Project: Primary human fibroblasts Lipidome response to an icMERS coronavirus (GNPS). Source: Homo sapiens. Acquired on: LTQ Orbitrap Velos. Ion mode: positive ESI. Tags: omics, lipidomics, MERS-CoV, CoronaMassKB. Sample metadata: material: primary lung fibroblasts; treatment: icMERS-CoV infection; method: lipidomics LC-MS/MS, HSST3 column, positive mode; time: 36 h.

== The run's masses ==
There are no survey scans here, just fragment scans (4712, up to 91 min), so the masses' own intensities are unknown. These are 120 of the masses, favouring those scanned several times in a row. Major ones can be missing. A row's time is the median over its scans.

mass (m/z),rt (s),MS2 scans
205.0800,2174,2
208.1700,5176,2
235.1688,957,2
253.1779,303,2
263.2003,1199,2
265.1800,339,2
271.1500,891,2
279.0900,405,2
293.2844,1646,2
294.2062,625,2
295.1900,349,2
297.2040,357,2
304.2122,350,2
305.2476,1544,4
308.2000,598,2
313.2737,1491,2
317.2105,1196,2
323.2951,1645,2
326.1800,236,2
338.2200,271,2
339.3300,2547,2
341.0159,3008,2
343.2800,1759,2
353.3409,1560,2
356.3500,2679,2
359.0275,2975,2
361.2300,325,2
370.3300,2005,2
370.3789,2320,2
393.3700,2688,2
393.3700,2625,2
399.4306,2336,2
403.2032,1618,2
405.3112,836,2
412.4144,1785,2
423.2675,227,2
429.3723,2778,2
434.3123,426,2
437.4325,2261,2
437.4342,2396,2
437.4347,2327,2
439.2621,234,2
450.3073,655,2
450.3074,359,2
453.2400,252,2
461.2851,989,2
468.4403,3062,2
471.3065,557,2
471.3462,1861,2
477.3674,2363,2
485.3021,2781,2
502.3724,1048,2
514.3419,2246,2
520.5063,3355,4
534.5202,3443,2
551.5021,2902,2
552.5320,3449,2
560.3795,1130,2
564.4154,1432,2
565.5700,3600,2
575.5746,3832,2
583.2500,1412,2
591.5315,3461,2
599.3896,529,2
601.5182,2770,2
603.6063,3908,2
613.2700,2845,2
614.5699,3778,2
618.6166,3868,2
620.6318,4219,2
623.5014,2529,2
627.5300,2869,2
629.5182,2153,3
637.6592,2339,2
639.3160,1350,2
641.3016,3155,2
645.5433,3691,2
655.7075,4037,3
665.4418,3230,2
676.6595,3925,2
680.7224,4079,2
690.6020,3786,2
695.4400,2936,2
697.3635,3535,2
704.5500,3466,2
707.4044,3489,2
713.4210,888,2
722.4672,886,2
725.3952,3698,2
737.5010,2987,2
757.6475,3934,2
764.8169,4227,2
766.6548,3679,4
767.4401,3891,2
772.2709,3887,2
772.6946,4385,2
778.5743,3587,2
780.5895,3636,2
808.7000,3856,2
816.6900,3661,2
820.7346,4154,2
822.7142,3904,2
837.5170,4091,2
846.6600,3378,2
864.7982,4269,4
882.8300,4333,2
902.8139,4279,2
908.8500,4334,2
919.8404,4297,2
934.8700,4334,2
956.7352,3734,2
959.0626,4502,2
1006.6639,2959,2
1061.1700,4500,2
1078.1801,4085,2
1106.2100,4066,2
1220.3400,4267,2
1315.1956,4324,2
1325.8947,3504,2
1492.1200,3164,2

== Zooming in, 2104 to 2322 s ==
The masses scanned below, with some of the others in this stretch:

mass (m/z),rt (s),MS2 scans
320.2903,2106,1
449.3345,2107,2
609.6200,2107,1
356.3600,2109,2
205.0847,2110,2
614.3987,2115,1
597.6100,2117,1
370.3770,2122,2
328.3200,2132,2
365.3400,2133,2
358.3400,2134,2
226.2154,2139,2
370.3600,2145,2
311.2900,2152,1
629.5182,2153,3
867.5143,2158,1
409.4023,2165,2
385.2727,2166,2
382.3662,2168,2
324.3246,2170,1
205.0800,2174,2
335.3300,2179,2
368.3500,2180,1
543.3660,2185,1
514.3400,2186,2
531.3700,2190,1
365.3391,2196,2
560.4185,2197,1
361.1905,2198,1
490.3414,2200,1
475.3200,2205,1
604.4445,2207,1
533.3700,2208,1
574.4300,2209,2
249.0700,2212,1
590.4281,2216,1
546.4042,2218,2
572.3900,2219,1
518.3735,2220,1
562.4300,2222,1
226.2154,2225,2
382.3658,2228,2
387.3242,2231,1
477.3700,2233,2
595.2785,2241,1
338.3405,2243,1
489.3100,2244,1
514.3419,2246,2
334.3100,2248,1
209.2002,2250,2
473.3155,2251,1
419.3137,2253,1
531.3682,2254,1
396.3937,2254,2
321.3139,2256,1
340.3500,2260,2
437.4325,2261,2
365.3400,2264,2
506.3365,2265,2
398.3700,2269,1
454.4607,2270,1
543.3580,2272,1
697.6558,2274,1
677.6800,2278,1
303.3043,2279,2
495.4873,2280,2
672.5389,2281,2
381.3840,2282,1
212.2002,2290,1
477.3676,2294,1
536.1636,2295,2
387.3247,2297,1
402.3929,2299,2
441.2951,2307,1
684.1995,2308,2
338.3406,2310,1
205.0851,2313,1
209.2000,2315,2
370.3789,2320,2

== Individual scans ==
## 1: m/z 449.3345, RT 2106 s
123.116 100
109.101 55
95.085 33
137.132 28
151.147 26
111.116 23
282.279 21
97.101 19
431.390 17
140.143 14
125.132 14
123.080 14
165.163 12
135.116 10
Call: Small ions: 140.143 C9H18N+, 125.132 C9H17+, 123.116 C9H15+, 111.116 C8H15+, 109.101 C8H13+, 97.101 C7H13+, 95.085 C7H11+. Ranked ion formulas (unconfirmed): C26H45N2O4+ 0.16. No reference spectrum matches.

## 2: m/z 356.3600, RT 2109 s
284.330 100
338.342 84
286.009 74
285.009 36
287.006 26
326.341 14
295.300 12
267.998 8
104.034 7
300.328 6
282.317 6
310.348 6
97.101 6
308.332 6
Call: Small ions: 104.034 C3H6NO3+, 97.101 C7H13+. Formula: undetermined. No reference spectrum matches.

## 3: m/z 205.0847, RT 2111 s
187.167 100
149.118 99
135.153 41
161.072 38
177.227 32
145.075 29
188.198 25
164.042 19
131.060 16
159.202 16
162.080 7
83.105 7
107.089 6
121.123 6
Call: Ion formula probably C12H13O3+. This scan alone may not settle the call. Some main peaks are unassigned, so the spectrum may be mixed.

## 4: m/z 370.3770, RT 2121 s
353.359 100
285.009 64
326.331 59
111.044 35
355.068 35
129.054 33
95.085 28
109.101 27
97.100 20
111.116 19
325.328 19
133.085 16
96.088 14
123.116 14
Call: Small ions: 123.116 C9H15+, 111.116 C8H15+, 109.101 C8H13+, 97.100 C7H13+, 95.085 C7H11+. Formula: undetermined. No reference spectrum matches.

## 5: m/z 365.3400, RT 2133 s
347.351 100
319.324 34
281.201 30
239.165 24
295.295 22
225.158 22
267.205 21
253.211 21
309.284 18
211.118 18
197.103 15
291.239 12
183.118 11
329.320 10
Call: Ion formula C24H45O2+; adduct and structure open. This scan alone may not settle the call. Some main peaks are unassigned, so the spectrum may be mixed.

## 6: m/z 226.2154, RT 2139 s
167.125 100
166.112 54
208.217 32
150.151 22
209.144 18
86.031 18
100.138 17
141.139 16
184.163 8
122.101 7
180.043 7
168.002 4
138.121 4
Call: Ion formula probably C14H28NO+. This scan alone may not settle the call. Some main peaks are unassigned, so the spectrum may be mixed.

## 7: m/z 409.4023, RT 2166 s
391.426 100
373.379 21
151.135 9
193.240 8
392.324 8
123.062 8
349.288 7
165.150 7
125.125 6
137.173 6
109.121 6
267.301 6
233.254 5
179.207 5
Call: Ion formula C27H53O2+; adduct and structure open. This scan alone may not settle the call. Some main peaks are unassigned, so the spectrum may be mixed.

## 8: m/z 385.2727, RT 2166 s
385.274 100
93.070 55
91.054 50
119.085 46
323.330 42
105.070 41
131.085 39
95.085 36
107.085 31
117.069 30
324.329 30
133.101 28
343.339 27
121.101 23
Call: Ion formula C25H37O3+; adduct and structure open.
Peaks:
385.274 C25H37O3+ precursor
133.101 C10H13+
131.085 C10H11+
121.101 C9H13+
119.085 C9H11+
117.069 C9H9+
107.085 C8H11+
105.070 C8H9+
95.085 C7H11+
93.070 C7H9+
91.054 C7H7+

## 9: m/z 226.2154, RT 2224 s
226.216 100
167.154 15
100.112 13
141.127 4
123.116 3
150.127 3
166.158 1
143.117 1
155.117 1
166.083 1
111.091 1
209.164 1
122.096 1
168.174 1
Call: Ion formula probably C14H28NO+. The call may need more than this one scan.
Peaks:
226.216 C14H28NO+ precursor
168.174 C11H22N+ (C3H6O lost)
166.158 C11H20N+ (C3H8O lost)
141.127 C9H17O+ (C5H11N lost)
123.116 C9H15+ (C5H13NO lost)
122.096 C8H12N+
100.112 C6H14N+ (C8H14O lost)

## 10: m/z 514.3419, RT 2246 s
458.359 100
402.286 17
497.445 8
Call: Ion formula probably C31H49NO3P+. This ion alone may not settle the call.

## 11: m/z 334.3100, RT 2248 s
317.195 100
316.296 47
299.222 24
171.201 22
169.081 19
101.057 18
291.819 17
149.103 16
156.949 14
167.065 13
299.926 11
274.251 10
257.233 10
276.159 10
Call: Ion formula probably C22H40NO+.

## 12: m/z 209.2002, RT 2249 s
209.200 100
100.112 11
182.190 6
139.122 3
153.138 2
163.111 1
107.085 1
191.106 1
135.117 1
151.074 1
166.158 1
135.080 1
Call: Likely formula C13H24N2 ([M+H]+, ion C13H25N2+).
Peaks:
209.200 C13H25N2+ precursor
182.190 C12H24N+ (HCN lost)
166.158 C11H20N+ (C2H5N lost)
153.138 C9H17N2+ (C4H8 lost)
139.122 C8H15N2+ (C5H10 lost)
135.117 C10H15+ (C3H10N2 lost)
107.085 C8H11+ (C5H14N2 lost)
100.112 C6H14N+ (C7H11N lost)

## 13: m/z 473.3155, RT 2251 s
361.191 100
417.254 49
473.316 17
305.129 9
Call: Likely formula C29H45O3P ([M+H]+, ion C29H46O3P+). Class: Benzene and substituted derivatives.
Peaks:
473.316 C29H46O3P+ precursor
417.254 C25H38O3P+ (C4H8 lost)
361.191 C21H30O3P+ (C8H16 lost)
305.129 C17H22O3P+ (C12H24 lost)

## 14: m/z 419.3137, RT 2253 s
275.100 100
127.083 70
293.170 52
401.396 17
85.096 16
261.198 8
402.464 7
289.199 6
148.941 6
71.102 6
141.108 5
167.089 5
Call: Ion formula probably C26H43O4+. This scan alone may not settle the call. Some main peaks are unassigned, so the spectrum may be mixed.

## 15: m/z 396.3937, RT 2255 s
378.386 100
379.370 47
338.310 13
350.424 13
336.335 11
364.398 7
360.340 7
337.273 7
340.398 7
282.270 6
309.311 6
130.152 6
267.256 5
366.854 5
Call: Ion formula probably C24H50N3O+.
Peaks:
379.370 C24H47N2O+ (NH3 lost)
378.386 C24H48N3+ (H2O lost)
336.335 C21H42N3+ (C3H8O lost)

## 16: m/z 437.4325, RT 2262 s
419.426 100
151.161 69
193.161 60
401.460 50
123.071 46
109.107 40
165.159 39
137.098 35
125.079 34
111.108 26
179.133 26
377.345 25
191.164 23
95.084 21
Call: Ion formula C29H57O2+; adduct and structure open. This scan alone may not settle the call. Some main peaks are unassigned, so the spectrum may be mixed.

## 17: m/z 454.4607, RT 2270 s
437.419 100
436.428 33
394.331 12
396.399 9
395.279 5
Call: Ion formula C29H60NO2+; adduct and structure open. This scan alone may not settle the call.

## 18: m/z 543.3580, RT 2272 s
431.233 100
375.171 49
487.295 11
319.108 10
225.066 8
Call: Likely formula C33H51O4P ([M+H]+, ion C33H52O4P+).
Peaks:
487.295 C29H44O4P+ (C4H8 lost)
431.233 C25H36O4P+ (C8H16 lost)
375.171 C21H28O4P+ (C12H24 lost)
319.108 C17H20O4P+
225.066 C11H14O3P+

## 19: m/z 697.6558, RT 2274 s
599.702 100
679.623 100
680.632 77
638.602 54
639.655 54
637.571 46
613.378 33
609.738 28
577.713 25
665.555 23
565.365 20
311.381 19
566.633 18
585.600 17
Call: Ion formula probably C44H86N2NaO2+. This ion alone may not settle the call.

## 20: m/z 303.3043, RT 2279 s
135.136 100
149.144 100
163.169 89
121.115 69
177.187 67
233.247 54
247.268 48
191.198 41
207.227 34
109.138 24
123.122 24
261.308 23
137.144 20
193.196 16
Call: Ion formula C22H39+; adduct and structure open. This scan alone may not settle the call. Some main peaks are unassigned, so the spectrum may be mixed.

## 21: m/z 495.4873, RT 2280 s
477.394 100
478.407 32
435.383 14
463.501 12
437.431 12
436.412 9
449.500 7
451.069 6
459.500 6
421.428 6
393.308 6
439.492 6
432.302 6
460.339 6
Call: Ion formula C31H63N2O2+; adduct and structure open. This scan alone may not settle the call. Some main peaks are unassigned, so the spectrum may be mixed.

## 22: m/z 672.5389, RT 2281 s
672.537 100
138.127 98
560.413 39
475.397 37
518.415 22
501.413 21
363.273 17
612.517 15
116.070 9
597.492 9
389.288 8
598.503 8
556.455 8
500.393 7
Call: Likely inorganic or metal-containing ion. This scan alone may not settle the call.

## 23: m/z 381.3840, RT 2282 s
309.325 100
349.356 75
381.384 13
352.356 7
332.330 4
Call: Ion formula probably C24H49N2O+. This scan alone may not settle the call.
Peaks:
381.384 C24H49N2O+ precursor
352.356 C23H46NO+ (CH3N lost)
349.356 C23H45N2+ (CH4O lost)
332.330 C23H42N+
309.325 C20H41N2+ (C4H8O lost)

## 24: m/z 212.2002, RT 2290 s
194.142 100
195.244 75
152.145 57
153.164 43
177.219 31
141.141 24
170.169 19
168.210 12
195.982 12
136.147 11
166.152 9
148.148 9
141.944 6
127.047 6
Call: Ion formula probably C13H26NO+. This scan alone may not settle the call. Some main peaks are unassigned, so the spectrum may be mixed.

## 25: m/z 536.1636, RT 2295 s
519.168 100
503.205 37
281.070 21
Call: Likely siloxane background ion. This scan alone may not settle the call.

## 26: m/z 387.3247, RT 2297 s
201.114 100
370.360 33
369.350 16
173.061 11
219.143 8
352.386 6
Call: Ion formula probably C24H44NaO2+. This ion alone may not settle the call. Some main peaks are unassigned, so the spectrum may be mixed.

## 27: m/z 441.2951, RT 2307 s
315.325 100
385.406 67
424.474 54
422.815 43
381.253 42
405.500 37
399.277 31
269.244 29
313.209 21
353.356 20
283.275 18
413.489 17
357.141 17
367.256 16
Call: Ion formula probably C26H42NaO4+. This scan alone may not settle the call.

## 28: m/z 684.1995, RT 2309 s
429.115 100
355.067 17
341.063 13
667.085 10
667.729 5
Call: Likely siloxane background ion. This scan alone may not settle the call.

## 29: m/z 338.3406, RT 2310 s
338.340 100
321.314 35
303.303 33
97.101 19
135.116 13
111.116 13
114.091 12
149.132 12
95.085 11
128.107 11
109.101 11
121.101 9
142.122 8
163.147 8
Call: A weak lead: FA 22:1 amide, C22H43NO, [M+H]+.
Peaks:
338.340 C22H44NO+ precursor
321.314 C22H41O+ (NH3 lost)
303.303 C22H39+ (H2O + NH3 lost)
163.147 C12H19+
149.132 C11H17+
142.122 C8H16NO+ (C14H28 lost)
135.116 C10H15+
128.107 C7H14NO+
121.101 C9H13+
114.091 C6H12NO+
111.116 C8H15+
109.101 C8H13+
97.101 C7H13+
95.085 C7H11+

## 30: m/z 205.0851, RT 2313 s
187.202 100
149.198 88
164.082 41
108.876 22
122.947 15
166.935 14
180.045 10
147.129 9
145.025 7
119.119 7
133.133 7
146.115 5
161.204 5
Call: Ion formula C12H13O3+; adduct and structure open. This scan alone may not settle the call. Some main peaks are unassigned, so the spectrum may be mixed.

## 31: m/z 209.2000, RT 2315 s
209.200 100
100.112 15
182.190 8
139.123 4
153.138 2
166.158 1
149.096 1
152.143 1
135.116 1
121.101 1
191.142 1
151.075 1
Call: Likely formula C13H24N2 ([M+H]+, ion C13H25N2+).
Peaks:
209.200 C13H25N2+ precursor
182.190 C12H24N+ (HCN lost)
166.158 C11H20N+ (C2H5N lost)
153.138 C9H17N2+ (C4H8 lost)
152.143 C10H18N+ (C3H7N lost)
139.123 C8H15N2+ (C5H10 lost)
135.116 C10H15+ (C3H10N2 lost)
121.101 C9H13+ (C4H12N2 lost)
100.112 C6H14N+ (C7H11N lost)

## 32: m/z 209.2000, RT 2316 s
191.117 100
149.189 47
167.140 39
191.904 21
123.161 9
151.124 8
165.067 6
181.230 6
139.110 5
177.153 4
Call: Ion formula C13H25N2+; adduct and structure open. This scan alone may not settle the call. Some main peaks are unassigned, so the spectrum may be mixed.

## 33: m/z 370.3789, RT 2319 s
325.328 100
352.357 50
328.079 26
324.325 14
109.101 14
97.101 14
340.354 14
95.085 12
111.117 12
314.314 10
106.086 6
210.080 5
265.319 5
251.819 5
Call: Ion formula probably C22H48N3O+. This scan alone may not settle the call.

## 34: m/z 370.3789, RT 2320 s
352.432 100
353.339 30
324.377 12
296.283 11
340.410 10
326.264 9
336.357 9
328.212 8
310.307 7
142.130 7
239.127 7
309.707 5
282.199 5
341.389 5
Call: Ion formula probably C22H48N3O+. This scan alone may not settle the call. Some main peaks are unassigned, so the spectrum may be mixed.

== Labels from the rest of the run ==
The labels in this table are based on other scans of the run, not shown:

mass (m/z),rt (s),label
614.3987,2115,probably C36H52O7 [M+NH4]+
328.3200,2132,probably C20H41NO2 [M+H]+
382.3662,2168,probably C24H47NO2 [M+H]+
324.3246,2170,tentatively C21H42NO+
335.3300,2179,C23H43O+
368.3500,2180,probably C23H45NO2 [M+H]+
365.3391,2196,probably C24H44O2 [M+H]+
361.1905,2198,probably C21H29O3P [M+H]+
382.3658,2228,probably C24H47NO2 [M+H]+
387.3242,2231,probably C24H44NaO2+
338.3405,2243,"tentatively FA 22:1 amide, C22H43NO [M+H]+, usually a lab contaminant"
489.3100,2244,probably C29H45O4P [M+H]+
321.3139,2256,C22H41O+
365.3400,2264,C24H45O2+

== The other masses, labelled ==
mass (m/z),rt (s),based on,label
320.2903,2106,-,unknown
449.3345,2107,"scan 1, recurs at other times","unknown (perhaps background, or a peak's tail)"
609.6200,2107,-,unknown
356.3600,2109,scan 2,unknown
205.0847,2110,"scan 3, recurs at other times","tentatively C12H13O3+ (the spectrum may be mixed) (perhaps background, or a peak's tail)"
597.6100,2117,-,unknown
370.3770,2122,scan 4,unknown
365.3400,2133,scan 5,probably C24H45O2+ (the spectrum may be mixed)
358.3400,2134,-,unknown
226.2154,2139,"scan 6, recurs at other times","tentatively C14H28NO+ (the spectrum may be mixed) (perhaps background, or a peak's tail)"
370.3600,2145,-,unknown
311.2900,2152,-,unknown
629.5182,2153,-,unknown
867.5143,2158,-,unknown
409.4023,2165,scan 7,probably C27H53O2+ (the spectrum may be mixed)
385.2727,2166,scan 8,C25H37O3+
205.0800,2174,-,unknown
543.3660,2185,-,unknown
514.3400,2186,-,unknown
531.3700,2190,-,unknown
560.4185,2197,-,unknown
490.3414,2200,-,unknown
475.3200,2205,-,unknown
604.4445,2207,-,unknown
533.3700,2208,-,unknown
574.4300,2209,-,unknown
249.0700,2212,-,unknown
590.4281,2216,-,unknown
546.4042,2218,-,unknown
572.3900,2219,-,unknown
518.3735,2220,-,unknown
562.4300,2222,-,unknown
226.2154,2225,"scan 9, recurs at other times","tentatively C14H28NO+ (perhaps background, or a peak's tail)"
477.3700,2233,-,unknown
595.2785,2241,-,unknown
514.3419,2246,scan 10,tentatively C31H49NO3P+
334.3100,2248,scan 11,tentatively C22H40NO+
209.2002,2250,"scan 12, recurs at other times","probably C13H24N2 [M+H]+ (perhaps background, or a peak's tail)"
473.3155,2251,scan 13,probably C29H45O3P [M+H]+
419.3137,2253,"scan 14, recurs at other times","tentatively C26H43O4+ (the spectrum may be mixed) (perhaps background, or a peak's tail)"
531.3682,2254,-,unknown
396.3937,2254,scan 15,tentatively C24H50N3O+
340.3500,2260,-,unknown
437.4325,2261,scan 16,probably C29H57O2+ (the spectrum may be mixed)
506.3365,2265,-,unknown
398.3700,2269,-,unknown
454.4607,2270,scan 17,probably C29H60NO2+
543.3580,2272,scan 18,probably C33H51O4P [M+H]+
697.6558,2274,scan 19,tentatively C44H86N2NaO2+
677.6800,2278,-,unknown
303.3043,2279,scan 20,probably C22H39+ (the spectrum may be mixed)
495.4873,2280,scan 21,probably C31H63N2O2+ (the spectrum may be mixed)
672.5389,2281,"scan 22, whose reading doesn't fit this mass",unknown
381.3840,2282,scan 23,tentatively C24H49N2O+
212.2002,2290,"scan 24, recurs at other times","tentatively C13H26NO+ (the spectrum may be mixed) (perhaps background, or a peak's tail)"
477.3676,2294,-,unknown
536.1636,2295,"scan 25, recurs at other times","probably a siloxane background ion (perhaps background, or a peak's tail)"
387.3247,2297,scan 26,tentatively C24H44NaO2+ (the spectrum may be mixed)
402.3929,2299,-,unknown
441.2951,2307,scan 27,tentatively C26H42NaO4+
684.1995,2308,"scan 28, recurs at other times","probably a siloxane background ion (perhaps background, or a peak's tail)"
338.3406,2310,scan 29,"tentatively FA 22:1 amide, C22H43NO [M+H]+, usually a lab contaminant"
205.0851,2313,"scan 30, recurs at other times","probably C12H13O3+ (the spectrum may be mixed) (perhaps background, or a peak's tail)"
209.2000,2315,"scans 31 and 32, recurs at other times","probably C13H24N2 [M+H]+ (perhaps background, or a peak's tail)"
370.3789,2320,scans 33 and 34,tentatively C22H48N3O+